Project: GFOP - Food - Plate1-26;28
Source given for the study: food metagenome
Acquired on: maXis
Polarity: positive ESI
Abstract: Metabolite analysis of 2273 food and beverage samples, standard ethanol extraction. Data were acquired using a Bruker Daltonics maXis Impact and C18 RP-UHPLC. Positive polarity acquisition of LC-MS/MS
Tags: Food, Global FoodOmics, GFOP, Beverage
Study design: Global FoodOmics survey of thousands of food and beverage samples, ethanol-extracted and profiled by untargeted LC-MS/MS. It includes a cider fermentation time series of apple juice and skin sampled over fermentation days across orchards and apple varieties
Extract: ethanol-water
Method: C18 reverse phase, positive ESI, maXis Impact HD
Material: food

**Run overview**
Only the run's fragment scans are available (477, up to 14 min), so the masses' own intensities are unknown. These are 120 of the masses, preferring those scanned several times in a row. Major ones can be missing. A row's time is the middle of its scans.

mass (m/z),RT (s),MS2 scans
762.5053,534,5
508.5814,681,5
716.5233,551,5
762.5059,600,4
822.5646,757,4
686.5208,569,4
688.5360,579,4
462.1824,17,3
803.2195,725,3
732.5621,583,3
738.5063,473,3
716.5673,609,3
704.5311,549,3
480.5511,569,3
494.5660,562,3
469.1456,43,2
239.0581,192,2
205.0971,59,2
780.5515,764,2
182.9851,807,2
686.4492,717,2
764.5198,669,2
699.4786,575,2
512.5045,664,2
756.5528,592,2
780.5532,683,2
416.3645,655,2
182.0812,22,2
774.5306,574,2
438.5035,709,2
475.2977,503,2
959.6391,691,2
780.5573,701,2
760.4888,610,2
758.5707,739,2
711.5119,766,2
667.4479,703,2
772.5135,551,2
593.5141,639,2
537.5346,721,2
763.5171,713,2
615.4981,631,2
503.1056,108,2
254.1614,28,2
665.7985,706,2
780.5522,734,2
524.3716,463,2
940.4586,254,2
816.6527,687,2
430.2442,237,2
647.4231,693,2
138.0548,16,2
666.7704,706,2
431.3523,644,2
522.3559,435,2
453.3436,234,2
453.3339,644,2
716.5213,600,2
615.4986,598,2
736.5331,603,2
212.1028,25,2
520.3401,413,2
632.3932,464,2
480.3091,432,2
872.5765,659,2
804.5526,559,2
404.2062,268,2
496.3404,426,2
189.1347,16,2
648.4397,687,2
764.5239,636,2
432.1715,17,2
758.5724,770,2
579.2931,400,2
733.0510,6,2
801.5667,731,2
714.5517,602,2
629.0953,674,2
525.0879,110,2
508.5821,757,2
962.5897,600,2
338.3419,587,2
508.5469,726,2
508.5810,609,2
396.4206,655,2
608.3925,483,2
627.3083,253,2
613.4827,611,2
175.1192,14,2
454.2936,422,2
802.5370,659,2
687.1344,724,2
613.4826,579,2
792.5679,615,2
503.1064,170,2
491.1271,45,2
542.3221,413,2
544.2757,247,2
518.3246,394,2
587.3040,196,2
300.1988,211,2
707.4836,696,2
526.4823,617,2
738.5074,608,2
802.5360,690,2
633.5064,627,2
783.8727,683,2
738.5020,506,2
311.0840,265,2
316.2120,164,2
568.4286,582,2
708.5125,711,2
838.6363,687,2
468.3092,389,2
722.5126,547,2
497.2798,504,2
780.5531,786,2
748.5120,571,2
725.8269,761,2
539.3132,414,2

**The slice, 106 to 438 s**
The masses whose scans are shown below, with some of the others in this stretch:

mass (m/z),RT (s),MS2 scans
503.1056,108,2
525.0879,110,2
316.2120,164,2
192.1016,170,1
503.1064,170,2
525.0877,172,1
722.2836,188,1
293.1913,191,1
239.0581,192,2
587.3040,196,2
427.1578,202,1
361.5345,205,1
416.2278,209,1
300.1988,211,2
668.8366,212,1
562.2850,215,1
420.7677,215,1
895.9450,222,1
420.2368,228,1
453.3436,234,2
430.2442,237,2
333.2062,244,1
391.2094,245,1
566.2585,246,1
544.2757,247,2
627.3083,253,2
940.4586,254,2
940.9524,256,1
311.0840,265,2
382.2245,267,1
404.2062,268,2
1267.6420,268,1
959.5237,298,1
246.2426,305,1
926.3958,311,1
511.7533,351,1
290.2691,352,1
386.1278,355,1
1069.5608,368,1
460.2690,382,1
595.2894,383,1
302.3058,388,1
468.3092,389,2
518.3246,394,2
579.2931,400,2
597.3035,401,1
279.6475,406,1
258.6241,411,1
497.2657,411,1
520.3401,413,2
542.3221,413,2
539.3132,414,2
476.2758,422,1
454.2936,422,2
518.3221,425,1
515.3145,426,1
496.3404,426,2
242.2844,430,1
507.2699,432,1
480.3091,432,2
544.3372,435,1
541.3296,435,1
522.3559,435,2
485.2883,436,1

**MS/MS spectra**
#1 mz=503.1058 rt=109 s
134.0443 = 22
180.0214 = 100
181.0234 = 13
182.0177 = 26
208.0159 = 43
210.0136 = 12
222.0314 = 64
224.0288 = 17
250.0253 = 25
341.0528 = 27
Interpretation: Best ion formula, uncertain: C20H24ClN2O11+.
Peaks:
- 134.0443 = C4H8NO4+
- 180.0214 = C9H7ClNO+
- 208.0159 = C10H7ClNO2+
- 222.0314 = C11H9ClNO2+
- 341.0528 = C14H14ClN2O6+

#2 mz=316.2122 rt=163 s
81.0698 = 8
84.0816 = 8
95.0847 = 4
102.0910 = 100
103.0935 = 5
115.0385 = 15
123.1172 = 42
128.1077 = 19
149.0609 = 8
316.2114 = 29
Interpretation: Ion C16H30NO5+, likely [M+H]+ of C16H29NO5; structure open.
Peaks:
- 81.0698 = C6H9+
- 84.0816 = C5H10N+
- 95.0847 = C7H11+
- 102.0910 = C5H12NO+
- 115.0385 = C5H7O3+
- 123.1172 = C9H15+
- 128.1077 = C7H14NO+
- 316.2114 = C16H30NO5+ (precursor)
Candidates for C16H29NO5 [M+H]+, with the chance of each:
- COC(=O)CCC(=O)OCCN1C(C)(C)CC(O)CC1(C)C, p=0.11
- CC1(C)CC(OC(=O)CCCC(=O)O)CC(C)(C)N1CCO (in silico), p=0.03
- COC(=O)CCC(=O)OC1CC(C)(C)N(CCO)C(C)(C)C1 (in silico), p=0.03
- other, p=0.83

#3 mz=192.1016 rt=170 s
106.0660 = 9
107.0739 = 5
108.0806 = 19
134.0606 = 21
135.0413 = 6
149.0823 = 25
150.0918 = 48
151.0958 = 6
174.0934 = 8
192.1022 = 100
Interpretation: The ion is C11H14NO2+. This scan alone may not settle the call.
Peaks:
- 106.0660 = C7H8N+
- 108.0806 = C7H10N+
- 134.0606 = C8H8NO+
- 150.0918 = C9H12NO+
- 192.1022 = C11H14NO2+ (precursor)

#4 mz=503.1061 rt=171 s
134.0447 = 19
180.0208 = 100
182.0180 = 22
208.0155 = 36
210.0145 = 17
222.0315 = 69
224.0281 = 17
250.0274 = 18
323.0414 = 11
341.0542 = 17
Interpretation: Best ion formula, uncertain: C20H24ClN2O11+.
Peaks:
- 134.0447 = C4H8NO4+
- 180.0208 = C9H7ClNO+
- 208.0155 = C10H7ClNO2+
- 222.0315 = C11H9ClNO2+
- 250.0274 = C12H9ClNO3+
- 341.0542 = C14H14ClN2O6+

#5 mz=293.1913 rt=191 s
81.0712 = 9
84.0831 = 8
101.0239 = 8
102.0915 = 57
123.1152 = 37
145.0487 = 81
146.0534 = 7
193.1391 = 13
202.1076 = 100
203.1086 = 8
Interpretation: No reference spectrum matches. No formula scored well. Fragments with one fitting formula: 102.0915 C5H12NO+.

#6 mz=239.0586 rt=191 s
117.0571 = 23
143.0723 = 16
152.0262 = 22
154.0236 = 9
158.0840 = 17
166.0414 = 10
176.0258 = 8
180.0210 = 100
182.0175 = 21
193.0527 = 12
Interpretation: Ion C11H12ClN2O2+, likely [M+H]+ of C11H11ClN2O2; structure open.
Peaks:
- 117.0571 = C8H7N+•
- 143.0723 = C10H9N+•
- 152.0262 = C8H7ClN+
- 158.0840 = C10H10N2+•
- 166.0414 = C9H9ClN+
- 176.0258 = C10H7ClN+
- 180.0210 = C9H7ClNO+
- 193.0527 = C10H10ClN2+
Candidates for C11H11ClN2O2 [M+H]+, with the chance of each:
- NC(Cc1c[nH]c2cc(Cl)ccc12)C(=O)O, p=0.21
- NC(Cc1c[nH]c2c(Cl)cccc12)C(=O)O, p=0.17
- 2-amino-3-(4-chloro-1H-indol-3-yl)propanoic acid, NC(Cc1c[nH]c2cccc(Cl)c12)C(=O)O, p=0.10
- 5-chloro-dl-tryptophan, NC(Cc1c[nH]c2ccc(Cl)cc12)C(=O)O, p=0.05
- other, p=0.47

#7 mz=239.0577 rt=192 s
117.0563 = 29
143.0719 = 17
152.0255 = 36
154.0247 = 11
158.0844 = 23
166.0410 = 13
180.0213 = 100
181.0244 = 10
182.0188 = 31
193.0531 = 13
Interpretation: Ion C11H12ClN2O2+, likely [M+H]+ of C11H11ClN2O2; structure open. This scan alone may not settle the call.
Peaks:
- 117.0563 = C8H7N+•
- 152.0255 = C8H7ClN+
- 158.0844 = C10H10N2+•
- 166.0410 = C9H9ClN+
- 180.0213 = C9H7ClNO+
- 193.0531 = C10H10ClN2+
Candidates for C11H11ClN2O2 [M+H]+, with the chance of each:
- NC(Cc1c[nH]c2cc(Cl)ccc12)C(=O)O, p=0.19
- NC(Cc1c[nH]c2c(Cl)cccc12)C(=O)O, p=0.15
- 2-amino-3-(4-chloro-1H-indol-3-yl)propanoic acid, NC(Cc1c[nH]c2cccc(Cl)c12)C(=O)O, p=0.09
- 5-chloro-dl-tryptophan, NC(Cc1c[nH]c2ccc(Cl)cc12)C(=O)O, p=0.04
- other, p=0.53

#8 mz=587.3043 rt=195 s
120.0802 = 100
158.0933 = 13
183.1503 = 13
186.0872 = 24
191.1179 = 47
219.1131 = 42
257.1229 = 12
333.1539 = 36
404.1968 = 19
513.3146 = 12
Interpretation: Best ion formula, uncertain: C25H43N6O10+. Another ion of the same compound would help confirm this.
Peaks:
- 120.0802 = C8H10N+
- 158.0933 = C6H12N3O2+
- 186.0872 = C7H12N3O3+
- 191.1179 = C11H15N2O+
- 219.1131 = C12H15N2O2+
- 257.1229 = C9H21O8+
- 333.1539 = C15H25O8+
- 404.1968 = C12H30N5O10+
- 513.3146 = C24H43N5O7+•

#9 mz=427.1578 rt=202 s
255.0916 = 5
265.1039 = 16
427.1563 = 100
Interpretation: Ion C18H28NaO10+, likely [M+Na]+ of C18H28O10; structure open. This scan alone may not settle the call.
Peaks:
- 265.1039 = C12H18NaO5+
- 427.1563 = C18H28NaO10+ (precursor)

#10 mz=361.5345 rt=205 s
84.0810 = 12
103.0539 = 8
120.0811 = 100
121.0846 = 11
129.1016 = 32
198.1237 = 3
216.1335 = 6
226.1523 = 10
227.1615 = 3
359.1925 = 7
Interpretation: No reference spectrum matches. No formula scored well. Fragments with one fitting formula: 120.0811 C8H10N+, 103.0539 C8H7+, 84.0810 C5H10N+. Commonly read as 120.0811 (phenylalanine immonium), though other structures fit.

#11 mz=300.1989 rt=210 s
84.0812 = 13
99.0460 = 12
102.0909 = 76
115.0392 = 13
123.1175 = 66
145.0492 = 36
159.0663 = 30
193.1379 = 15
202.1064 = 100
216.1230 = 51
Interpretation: Likely magnesium adduct ion: MgC12H31NO4Na+.

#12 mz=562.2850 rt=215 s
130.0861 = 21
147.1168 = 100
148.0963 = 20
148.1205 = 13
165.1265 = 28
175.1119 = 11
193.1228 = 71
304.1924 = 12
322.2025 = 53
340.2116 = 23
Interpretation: Best ion formula, uncertain: C26H44NO12+.
Peaks:
- 130.0861 = C6H12NO2+
- 147.1168 = C11H15+
- 148.0963 = C6H14NO3+
- 165.1265 = C11H17O+
- 175.1119 = C12H15O+
- 193.1228 = C12H17O2+
- 322.2025 = C18H28NO4+
- 340.2116 = C18H30NO5+

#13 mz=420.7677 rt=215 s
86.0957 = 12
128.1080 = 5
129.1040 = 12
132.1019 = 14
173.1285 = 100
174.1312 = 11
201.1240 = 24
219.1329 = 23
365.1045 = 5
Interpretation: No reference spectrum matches. No formula scored well. Fragments with one fitting formula: 173.1285 C8H17N2O2+, 132.1019 C6H14NO2+.

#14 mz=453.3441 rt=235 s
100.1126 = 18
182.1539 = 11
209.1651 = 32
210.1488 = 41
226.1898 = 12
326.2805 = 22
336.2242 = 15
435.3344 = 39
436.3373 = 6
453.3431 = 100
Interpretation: The ion is C24H45N4O4+.
Peaks:
- 100.1126 = C6H14N+
- 182.1539 = C11H20NO+
- 209.1651 = C12H21N2O+
- 210.1488 = C12H20NO2+
- 326.2805 = C18H36N3O2+
- 435.3344 = C24H43N4O3+
- 453.3431 = C24H45N4O4+ (precursor)

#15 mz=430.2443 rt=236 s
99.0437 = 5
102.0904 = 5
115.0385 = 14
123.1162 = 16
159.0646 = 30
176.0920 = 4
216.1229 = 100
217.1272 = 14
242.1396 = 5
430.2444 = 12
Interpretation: Likely COC(=O)CCC(=O)OCCN1C(C)(C)CC(OC(=O)CCC(=O)OC)CC1(C)C (C21H35NO8, [M+H]+).
Peaks:
- 99.0437 = C5H7O2+
- 102.0904 = C5H12NO+
- 115.0385 = C5H7O3+ (piece *C(=O)CCC(=O)OC)
- 123.1162 = C9H15+
- 159.0646 = C7H11O4+ (piece *CCOC(=O)CCC(=O)OC)
- 176.0920 = C7H14NO4+
- 216.1229 = C10H18NO4+
- 242.1396 = C12H20NO4+
- 430.2444 = C21H36NO8+ (precursor)
Candidates for C21H35NO8 [M+H]+, with the chance of each:
- COC(=O)CCC(=O)OCCN1C(C)(C)CC(OC(=O)CCC(=O)OC)CC1(C)C, p=0.78
- other, p=0.22

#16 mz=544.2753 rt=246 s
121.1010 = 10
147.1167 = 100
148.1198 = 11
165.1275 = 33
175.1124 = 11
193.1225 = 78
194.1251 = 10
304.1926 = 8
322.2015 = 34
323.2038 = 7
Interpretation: Best ion formula, uncertain: C26H42NO11+.
Peaks:
- 121.1010 = C9H13+
- 147.1167 = C11H15+
- 165.1275 = C11H17O+
- 175.1124 = C12H15O+
- 193.1225 = C12H17O2+
- 322.2015 = C18H28NO4+

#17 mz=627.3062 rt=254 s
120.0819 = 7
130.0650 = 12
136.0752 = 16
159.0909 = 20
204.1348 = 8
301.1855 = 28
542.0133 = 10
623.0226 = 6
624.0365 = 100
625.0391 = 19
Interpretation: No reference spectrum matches. No formula scored well. Fragments with one fitting formula: 130.0650 C9H8N+.

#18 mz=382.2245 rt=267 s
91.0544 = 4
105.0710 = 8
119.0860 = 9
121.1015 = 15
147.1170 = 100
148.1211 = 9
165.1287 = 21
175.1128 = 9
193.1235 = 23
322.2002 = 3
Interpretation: Best ion formula, uncertain: C20H32NO6+. Another ion of the same compound would help confirm this.
Peaks:
- 91.0544 = C7H7+
- 119.0860 = C9H11+
- 121.1015 = C9H13+
- 147.1170 = C11H15+

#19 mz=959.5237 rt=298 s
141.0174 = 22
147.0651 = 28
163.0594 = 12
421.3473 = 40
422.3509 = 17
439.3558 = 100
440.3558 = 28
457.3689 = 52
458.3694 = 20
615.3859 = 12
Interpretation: Tentatively CC1OC(OC2C(OC3C(OC4CCC5(C)C(CCC6(C)C5CC=C5C7CC(C)(CO)CC(O)C7(C)CCC56C)C4(C)CO)OC(C(=O)O)C(O)C3O)OC(CO)C(O)C2O)C(O)C(O)C1O or a related isomer (C48H78O19, [M+H]+).
Peaks:
- 141.0174 = C6H5O4+
- 147.0651 = C6H11O4+
- 163.0594 = C6H11O5+
- 421.3473 = C30H45O+
- 439.3558 = C30H47O2+
- 457.3689 = C30H49O3+
Candidates for C48H78O19 [M+H]+, with the chance of each:
- CC1OC(OC2C(OC3C(OC4CCC5(C)C(CCC6(C)C5CC=C5C7CC(C)(CO)CC(O)C7(C)CCC56C)C4(C)CO)OC(C(=O)O)C(O)C3O)OC(CO)C(O)C2O)C(O)C(O)C1O, p=0.26
- soyasaponin A3, CC1OC(OC2C(OC3C(OC4CCC5(C)C(CCC6(C)C5CC=C5C7CC(C)(C)C(O)C(O)C7(C)CCC56C)C4(C)CO)OC(C(=O)O)C(O)C3O)OC(CO)C(O)C2O)C(O)C(O)C1O, p=0.11
- CC1OC(OC2C(OC3C(OC4CCC5(C)C(CCC6(C)C5CC=C5C7CC(C)(CO)C(C)C(O)C7(C)CCC56C)C4CO)OC(C(=O)O)C(O)C3O)OC(CO)C(O)C2O)C(O)C(O)C1O, p=0.05
- other, p=0.58

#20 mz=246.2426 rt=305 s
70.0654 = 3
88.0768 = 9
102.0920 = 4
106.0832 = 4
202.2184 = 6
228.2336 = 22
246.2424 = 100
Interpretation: The ion is C14H32NO2+. This scan alone may not settle the call.

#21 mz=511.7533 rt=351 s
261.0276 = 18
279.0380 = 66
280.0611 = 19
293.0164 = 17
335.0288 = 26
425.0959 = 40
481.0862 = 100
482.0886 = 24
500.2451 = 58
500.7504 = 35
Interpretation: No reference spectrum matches. No formula scored well.

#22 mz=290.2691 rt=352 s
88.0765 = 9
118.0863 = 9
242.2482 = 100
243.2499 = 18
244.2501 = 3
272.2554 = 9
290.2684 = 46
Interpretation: Ion C16H36NO3+, likely [M+H]+ of C16H35NO3; structure open.
Peaks:
- 88.0765 = C4H10NO+
- 118.0863 = C5H12NO2+
- 242.2482 = C15H32NO+
- 290.2684 = C16H36NO3+ (precursor)
Candidates for C16H35NO3 [M+H]+, with the chance of each:
- N,N-bis(2-hydroxyethyl)dodecan-1-amine oxide, CCCCCCCCCCCC[N+]([O-])(CCO)CCO, p=0.46
- other, p=0.54

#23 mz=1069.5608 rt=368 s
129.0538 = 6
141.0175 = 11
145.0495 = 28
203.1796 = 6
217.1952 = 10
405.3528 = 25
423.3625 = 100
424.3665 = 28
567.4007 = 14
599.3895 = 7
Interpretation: Likely Soyasaponin bg, CC1=C(O)C(=O)CC(OC2CC(C)(C)CC3C4=CCC5C6(C)CCC(OC7OC(C(=O)O)C(O)C(O)C7OC7OC(CO)C(O)C(O)C7OC7OC(C)C(O)C(O)C7O)C(C)(CO)C6CCC5(C)C4(C)CCC23C)O1 or a close isomer (C54H84O21, [M+H]+).
Peaks:
- 129.0538 = C6H9O3+
- 141.0175 = C6H5O4+
- 145.0495 = C6H9O4+
- 203.1796 = C15H23+
- 217.1952 = C16H25+
- 405.3528 = C30H45+
- 423.3625 = C30H47O+

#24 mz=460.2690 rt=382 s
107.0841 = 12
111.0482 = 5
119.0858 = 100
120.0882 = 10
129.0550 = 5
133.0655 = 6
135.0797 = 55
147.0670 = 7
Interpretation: Best ion formula, uncertain: C26H38NO6+. This scan alone may not settle the call.
Peaks:
- 119.0858 = C9H11+
- 129.0550 = C6H9O3+
- 133.0655 = C9H9O+
- 135.0797 = C9H11O+

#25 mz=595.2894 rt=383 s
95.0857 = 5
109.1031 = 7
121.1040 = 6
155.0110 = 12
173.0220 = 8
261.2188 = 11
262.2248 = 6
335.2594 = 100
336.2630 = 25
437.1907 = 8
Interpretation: A weak lead: LPI 18:3, C27H47O12P, [M+H]+. Another ion of the same compound would help confirm this.
Peaks:
- 95.0857 = C7H11+
- 155.0110 = C3H8O5P+
- 335.2594 = C21H35O3+

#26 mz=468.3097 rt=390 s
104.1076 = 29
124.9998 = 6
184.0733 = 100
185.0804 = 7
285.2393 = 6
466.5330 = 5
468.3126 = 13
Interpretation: Fragments are those of a lysophosphatidylcholine. Mass fits LPC 14:0, C22H46NO7P, as [M+H]+.
Peaks:
- 104.1076 = C5H14NO+
- 124.9998 = C2H6O4P+
- 184.0733 = C5H15NO4P+
- 185.0804 = C9H13O4+
- 468.3126 = C22H47NO7P+ (precursor)

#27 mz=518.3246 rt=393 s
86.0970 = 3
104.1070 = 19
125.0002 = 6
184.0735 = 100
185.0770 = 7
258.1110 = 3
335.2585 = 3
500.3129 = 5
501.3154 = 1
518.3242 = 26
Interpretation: Level 3: LPC 18:3 | C26H48NO7P | [M+H]+.
Peaks:
- 104.1070 = C5H14NO+
- 125.0002 = C2H6O4P+
- 184.0735 = C5H15NO4P+
- 500.3129 = C26H47NO6P+
- 518.3242 = C26H49NO7P+ (precursor)

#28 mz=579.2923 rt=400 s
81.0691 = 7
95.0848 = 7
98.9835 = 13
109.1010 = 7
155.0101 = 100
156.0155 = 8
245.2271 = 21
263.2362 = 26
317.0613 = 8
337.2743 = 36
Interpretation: Best ion formula, uncertain: C27H48O11P+.
Peaks:
- 81.0691 = C6H9+
- 95.0848 = C7H11+
- 98.9835 = H4O4P+
- 109.1010 = C8H13+
- 155.0101 = C3H8O5P+
- 245.2271 = C18H29+
- 263.2362 = C18H31O+
- 337.2743 = C21H37O3+

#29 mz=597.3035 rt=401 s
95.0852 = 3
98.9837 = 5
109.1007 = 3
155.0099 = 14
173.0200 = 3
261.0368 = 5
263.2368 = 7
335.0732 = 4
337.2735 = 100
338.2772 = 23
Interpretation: A weak lead: LPI 18:2, C27H49O12P, [M+H]+.
Peaks:
- 98.9837 = H4O4P+
- 155.0099 = C3H8O5P+
- 261.0368 = C6H14O9P+
- 263.2368 = C18H31O+
- 335.0732 = C9H20O11P+
- 337.2735 = C21H37O3+

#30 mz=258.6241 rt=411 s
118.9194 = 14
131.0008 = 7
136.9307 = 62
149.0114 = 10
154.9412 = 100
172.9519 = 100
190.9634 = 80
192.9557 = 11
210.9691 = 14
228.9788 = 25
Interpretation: Reads as inorganic or metal-containing ion.

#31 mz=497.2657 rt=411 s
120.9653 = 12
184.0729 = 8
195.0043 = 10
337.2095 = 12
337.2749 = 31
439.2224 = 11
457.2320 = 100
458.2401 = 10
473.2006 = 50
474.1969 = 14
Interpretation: Best ion formula, uncertain: C24H43NaO7P+. Another ion of the same compound would help confirm this.
Peaks:
- 337.2749 = C21H37O3+
- 439.2224 = C21H37NaO6P+
- 457.2320 = C21H39NaO7P+

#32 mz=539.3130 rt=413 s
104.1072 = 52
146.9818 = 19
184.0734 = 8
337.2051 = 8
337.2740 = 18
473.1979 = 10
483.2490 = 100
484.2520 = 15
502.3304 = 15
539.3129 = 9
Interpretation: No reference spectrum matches. No formula scored well. Losses from the precursor: C4H8 to 483.2490. Fragments with one fitting formula: 104.1072 C5H14NO+. Commonly read as 104.1072 (choline), though other structures fit.

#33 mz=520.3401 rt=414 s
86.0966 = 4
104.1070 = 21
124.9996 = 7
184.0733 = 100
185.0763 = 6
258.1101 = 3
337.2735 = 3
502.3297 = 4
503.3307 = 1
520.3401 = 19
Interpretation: Lipid: LPC 18:2 (C26H50NO7P, [M+H]+).
Peaks:
- 86.0966 = C5H12N+
- 104.1070 = C5H14NO+
- 124.9996 = C2H6O4P+
- 184.0733 = C5H15NO4P+
- 502.3297 = C26H49NO6P+
- 520.3401 = C26H51NO7P+ (precursor)

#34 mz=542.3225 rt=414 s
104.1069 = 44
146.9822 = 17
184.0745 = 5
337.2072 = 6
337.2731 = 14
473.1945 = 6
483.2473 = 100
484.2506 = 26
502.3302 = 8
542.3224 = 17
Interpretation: Comes out with scan 33, and the two masses fit one molecule, C26H50NO7P, as [M+H]+ there and [M+Na]+ here. So this ion is probably C26H50NNaO7P+.
Peaks:
- 104.1069 = C5H14NO+
- 146.9822 = C2H5NaO4P+
- 337.2731 = C21H37O3+
- 483.2473 = C23H41NaO7P+
- 502.3302 = C26H49NO6P+
- 542.3224 = C26H50NNaO7P+ (precursor)

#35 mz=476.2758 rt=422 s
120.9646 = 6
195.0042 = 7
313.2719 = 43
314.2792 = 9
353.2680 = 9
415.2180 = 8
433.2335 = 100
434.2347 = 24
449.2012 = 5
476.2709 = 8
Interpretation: A weak lead: LPE 16:0, C21H44NO7P, [M+Na]+.
Peaks:
- 433.2335 = C19H39NaO7P+
- 476.2709 = C21H44NNaO7P+ (precursor)

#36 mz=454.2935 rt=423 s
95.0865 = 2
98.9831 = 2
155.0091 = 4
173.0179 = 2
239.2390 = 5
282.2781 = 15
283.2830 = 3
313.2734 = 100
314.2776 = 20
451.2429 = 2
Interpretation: Appears at about the same time as scan 35, and the two masses fit one molecule, C21H44NO7P, as [M+Na]+ there and [M+H]+ here. LPE 16:0, C21H44NO7P, [M+H]+; lysophosphatidylethanolamine by its class-specific fragments.
Peaks:
- 282.2781 = C18H36NO+
- 313.2734 = C19H37O3+

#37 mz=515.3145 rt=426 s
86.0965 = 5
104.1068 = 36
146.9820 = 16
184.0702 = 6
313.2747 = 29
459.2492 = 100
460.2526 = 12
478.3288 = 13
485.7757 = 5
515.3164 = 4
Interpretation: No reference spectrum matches. No formula scored well. Fragments with one fitting formula: 104.1068 C5H14NO+, 86.0965 C5H12N+. Commonly read as 104.1068 (choline), though other structures fit.

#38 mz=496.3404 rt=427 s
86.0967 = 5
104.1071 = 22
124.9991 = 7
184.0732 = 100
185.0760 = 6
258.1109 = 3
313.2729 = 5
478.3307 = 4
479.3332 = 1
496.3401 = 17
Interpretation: lysophosphatidylcholine; LPC 16:0; C24H50NO7P; [M+H]+.
Peaks:
- 86.0967 = C5H12N+
- 104.1071 = C5H14NO+
- 124.9991 = C2H6O4P+
- 184.0732 = C5H15NO4P+
- 313.2729 = C19H37O3+
- 478.3307 = C24H49NO6P+
- 496.3401 = C24H51NO7P+ (precursor)

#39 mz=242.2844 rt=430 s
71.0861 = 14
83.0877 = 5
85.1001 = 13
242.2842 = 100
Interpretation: The ion is C16H36N+.

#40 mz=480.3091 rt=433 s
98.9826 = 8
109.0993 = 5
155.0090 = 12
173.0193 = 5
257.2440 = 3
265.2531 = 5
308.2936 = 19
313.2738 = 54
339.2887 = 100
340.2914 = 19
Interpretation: [M+H]+ of LPE 18:1, C23H46NO7P (rule-based lipid annotation).
Peaks:
- 265.2531 = C18H33O+
- 308.2936 = C20H38NO+
- 313.2738 = C19H37O3+
- 339.2887 = C21H39O3+

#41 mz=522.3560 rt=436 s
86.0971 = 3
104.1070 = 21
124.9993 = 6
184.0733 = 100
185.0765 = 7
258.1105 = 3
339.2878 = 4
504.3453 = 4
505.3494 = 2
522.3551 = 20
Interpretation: Lipid: LPC 18:1 (C26H52NO7P, [M+H]+).
Peaks:
- 104.1070 = C5H14NO+
- 124.9993 = C2H6O4P+
- 184.0733 = C5H15NO4P+
- 504.3453 = C26H51NO6P+
- 522.3551 = C26H53NO7P+ (precursor)

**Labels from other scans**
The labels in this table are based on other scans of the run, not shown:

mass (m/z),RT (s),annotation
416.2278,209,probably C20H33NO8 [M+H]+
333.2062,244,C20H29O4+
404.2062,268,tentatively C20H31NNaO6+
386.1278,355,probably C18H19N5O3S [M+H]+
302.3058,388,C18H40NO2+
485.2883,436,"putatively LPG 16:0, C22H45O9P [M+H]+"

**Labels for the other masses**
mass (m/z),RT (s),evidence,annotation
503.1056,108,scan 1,tentatively C20H24ClN2O11+
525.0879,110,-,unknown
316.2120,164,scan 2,probably C16H29NO5 [M+H]+
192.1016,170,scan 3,probably C11H14NO2+
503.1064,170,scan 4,tentatively C20H24ClN2O11+
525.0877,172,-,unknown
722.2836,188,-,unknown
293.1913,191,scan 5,unknown
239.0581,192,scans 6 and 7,probably C11H11ClN2O2 [M+H]+
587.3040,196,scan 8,tentatively C25H43N6O10+
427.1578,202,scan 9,probably C18H28O10 [M+Na]+
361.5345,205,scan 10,unknown
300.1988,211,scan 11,probably a magnesium adduct ion
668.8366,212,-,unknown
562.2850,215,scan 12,tentatively C26H44NO12+
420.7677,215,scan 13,unknown
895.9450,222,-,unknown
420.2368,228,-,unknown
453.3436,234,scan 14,C24H45N4O4+
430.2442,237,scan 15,"likely COC(=O)CCC(=O)OCCN1C(C)(C)CC(OC(=O)CCC(=O)OC)CC1(C)C, C21H35NO8 [M+H]+, usually a lab contaminant"
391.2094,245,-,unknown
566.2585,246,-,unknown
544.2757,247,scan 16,tentatively C26H42NO11+
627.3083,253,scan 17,unknown
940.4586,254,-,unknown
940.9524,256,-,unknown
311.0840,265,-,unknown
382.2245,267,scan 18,tentatively C20H32NO6+
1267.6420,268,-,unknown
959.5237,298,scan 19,"tentatively CC1OC(OC2C(OC3C(OC4CCC5(C)C(CCC6(C)C5CC=C5C7CC(C)(CO)CC(O)C7(C)CCC56C)C4(C)CO)OC(C(=O)O)C(O)C3O)OC(CO)C(O)C2O)C(O)C(O)C1O or an isomer, C48H78O19 [M+H]+"
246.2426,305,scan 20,probably C14H32NO2+
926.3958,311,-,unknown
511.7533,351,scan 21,unknown
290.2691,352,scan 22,probably C16H35NO3 [M+H]+
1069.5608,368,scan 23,"likely Soyasaponin bg or an isomer, C54H84O21 [M+H]+"
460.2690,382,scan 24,tentatively C26H38NO6+
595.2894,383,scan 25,"tentatively LPI 18:3, C27H47O12P [M+H]+"
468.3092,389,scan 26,"LPC 14:0, C22H46NO7P [M+H]+"
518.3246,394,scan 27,"LPC 18:3, C26H48NO7P [M+H]+"
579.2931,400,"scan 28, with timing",probably [M+H-H2O]+ of the molecule that gives 597.3035 (tentatively LPI 18:2)
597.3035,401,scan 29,"tentatively LPI 18:2, C27H49O12P [M+H]+"
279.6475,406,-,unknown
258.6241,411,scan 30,probably an inorganic or metal-containing ion
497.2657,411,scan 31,tentatively C24H43NaO7P+
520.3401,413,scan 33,"LPC 18:2, C26H50NO7P [M+H]+"
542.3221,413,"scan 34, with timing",probably [M+Na]+ of the molecule that gives 520.3401 (LPC 18:2)
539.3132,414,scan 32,unknown
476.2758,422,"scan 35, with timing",probably [M+Na]+ of the molecule that gives 454.2936 (LPE 16:0)
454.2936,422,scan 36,"LPE 16:0, C21H44NO7P [M+H]+"
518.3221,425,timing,probably [M+Na]+ of the molecule that gives 496.3404 (LPC 16:0)
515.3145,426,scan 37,unknown
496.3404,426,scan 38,"LPC 16:0, C24H50NO7P [M+H]+"
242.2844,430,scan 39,probably C16H36N+
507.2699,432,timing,probably [M+Na]+ of the molecule that gives 485.2883 (putatively LPG 16:0)
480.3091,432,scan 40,"LPE 18:1, C23H46NO7P [M+H]+"
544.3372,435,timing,probably [M+Na]+ of the molecule that gives 522.3559 (LPC 18:1)
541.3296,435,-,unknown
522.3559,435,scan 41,"LPC 18:1, C26H52NO7P [M+H]+"

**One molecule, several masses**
- At 401 s, 2 masses probably come from one molecule, tentatively LPI 18:2 (C27H49O12P): 597.3035 [M+H]+ and 579.2931 [M+H-H2O]+.
- At 413 s, 2 masses probably come from one molecule, LPC 18:2 (C26H50NO7P): 520.3401 [M+H]+ and 542.3221 [M+Na]+.
- At 422 s, 2 masses probably come from one molecule, LPE 16:0 (C21H44NO7P): 454.2936 [M+H]+ and 476.2758 [M+Na]+.
- At 426 s, 2 masses probably come from one molecule, LPC 16:0 (C24H50NO7P): 496.3404 [M+H]+ and 518.3221 [M+Na]+.
- At 435 s, 2 masses probably come from one molecule, LPC 18:1 (C26H52NO7P): 522.3559 [M+H]+ and 544.3372 [M+Na]+.
- At 436 s, 2 masses probably come from one molecule, putatively LPG 16:0 (C22H45O9P): 485.2883 [M+H]+ and 507.2699 [M+Na]+.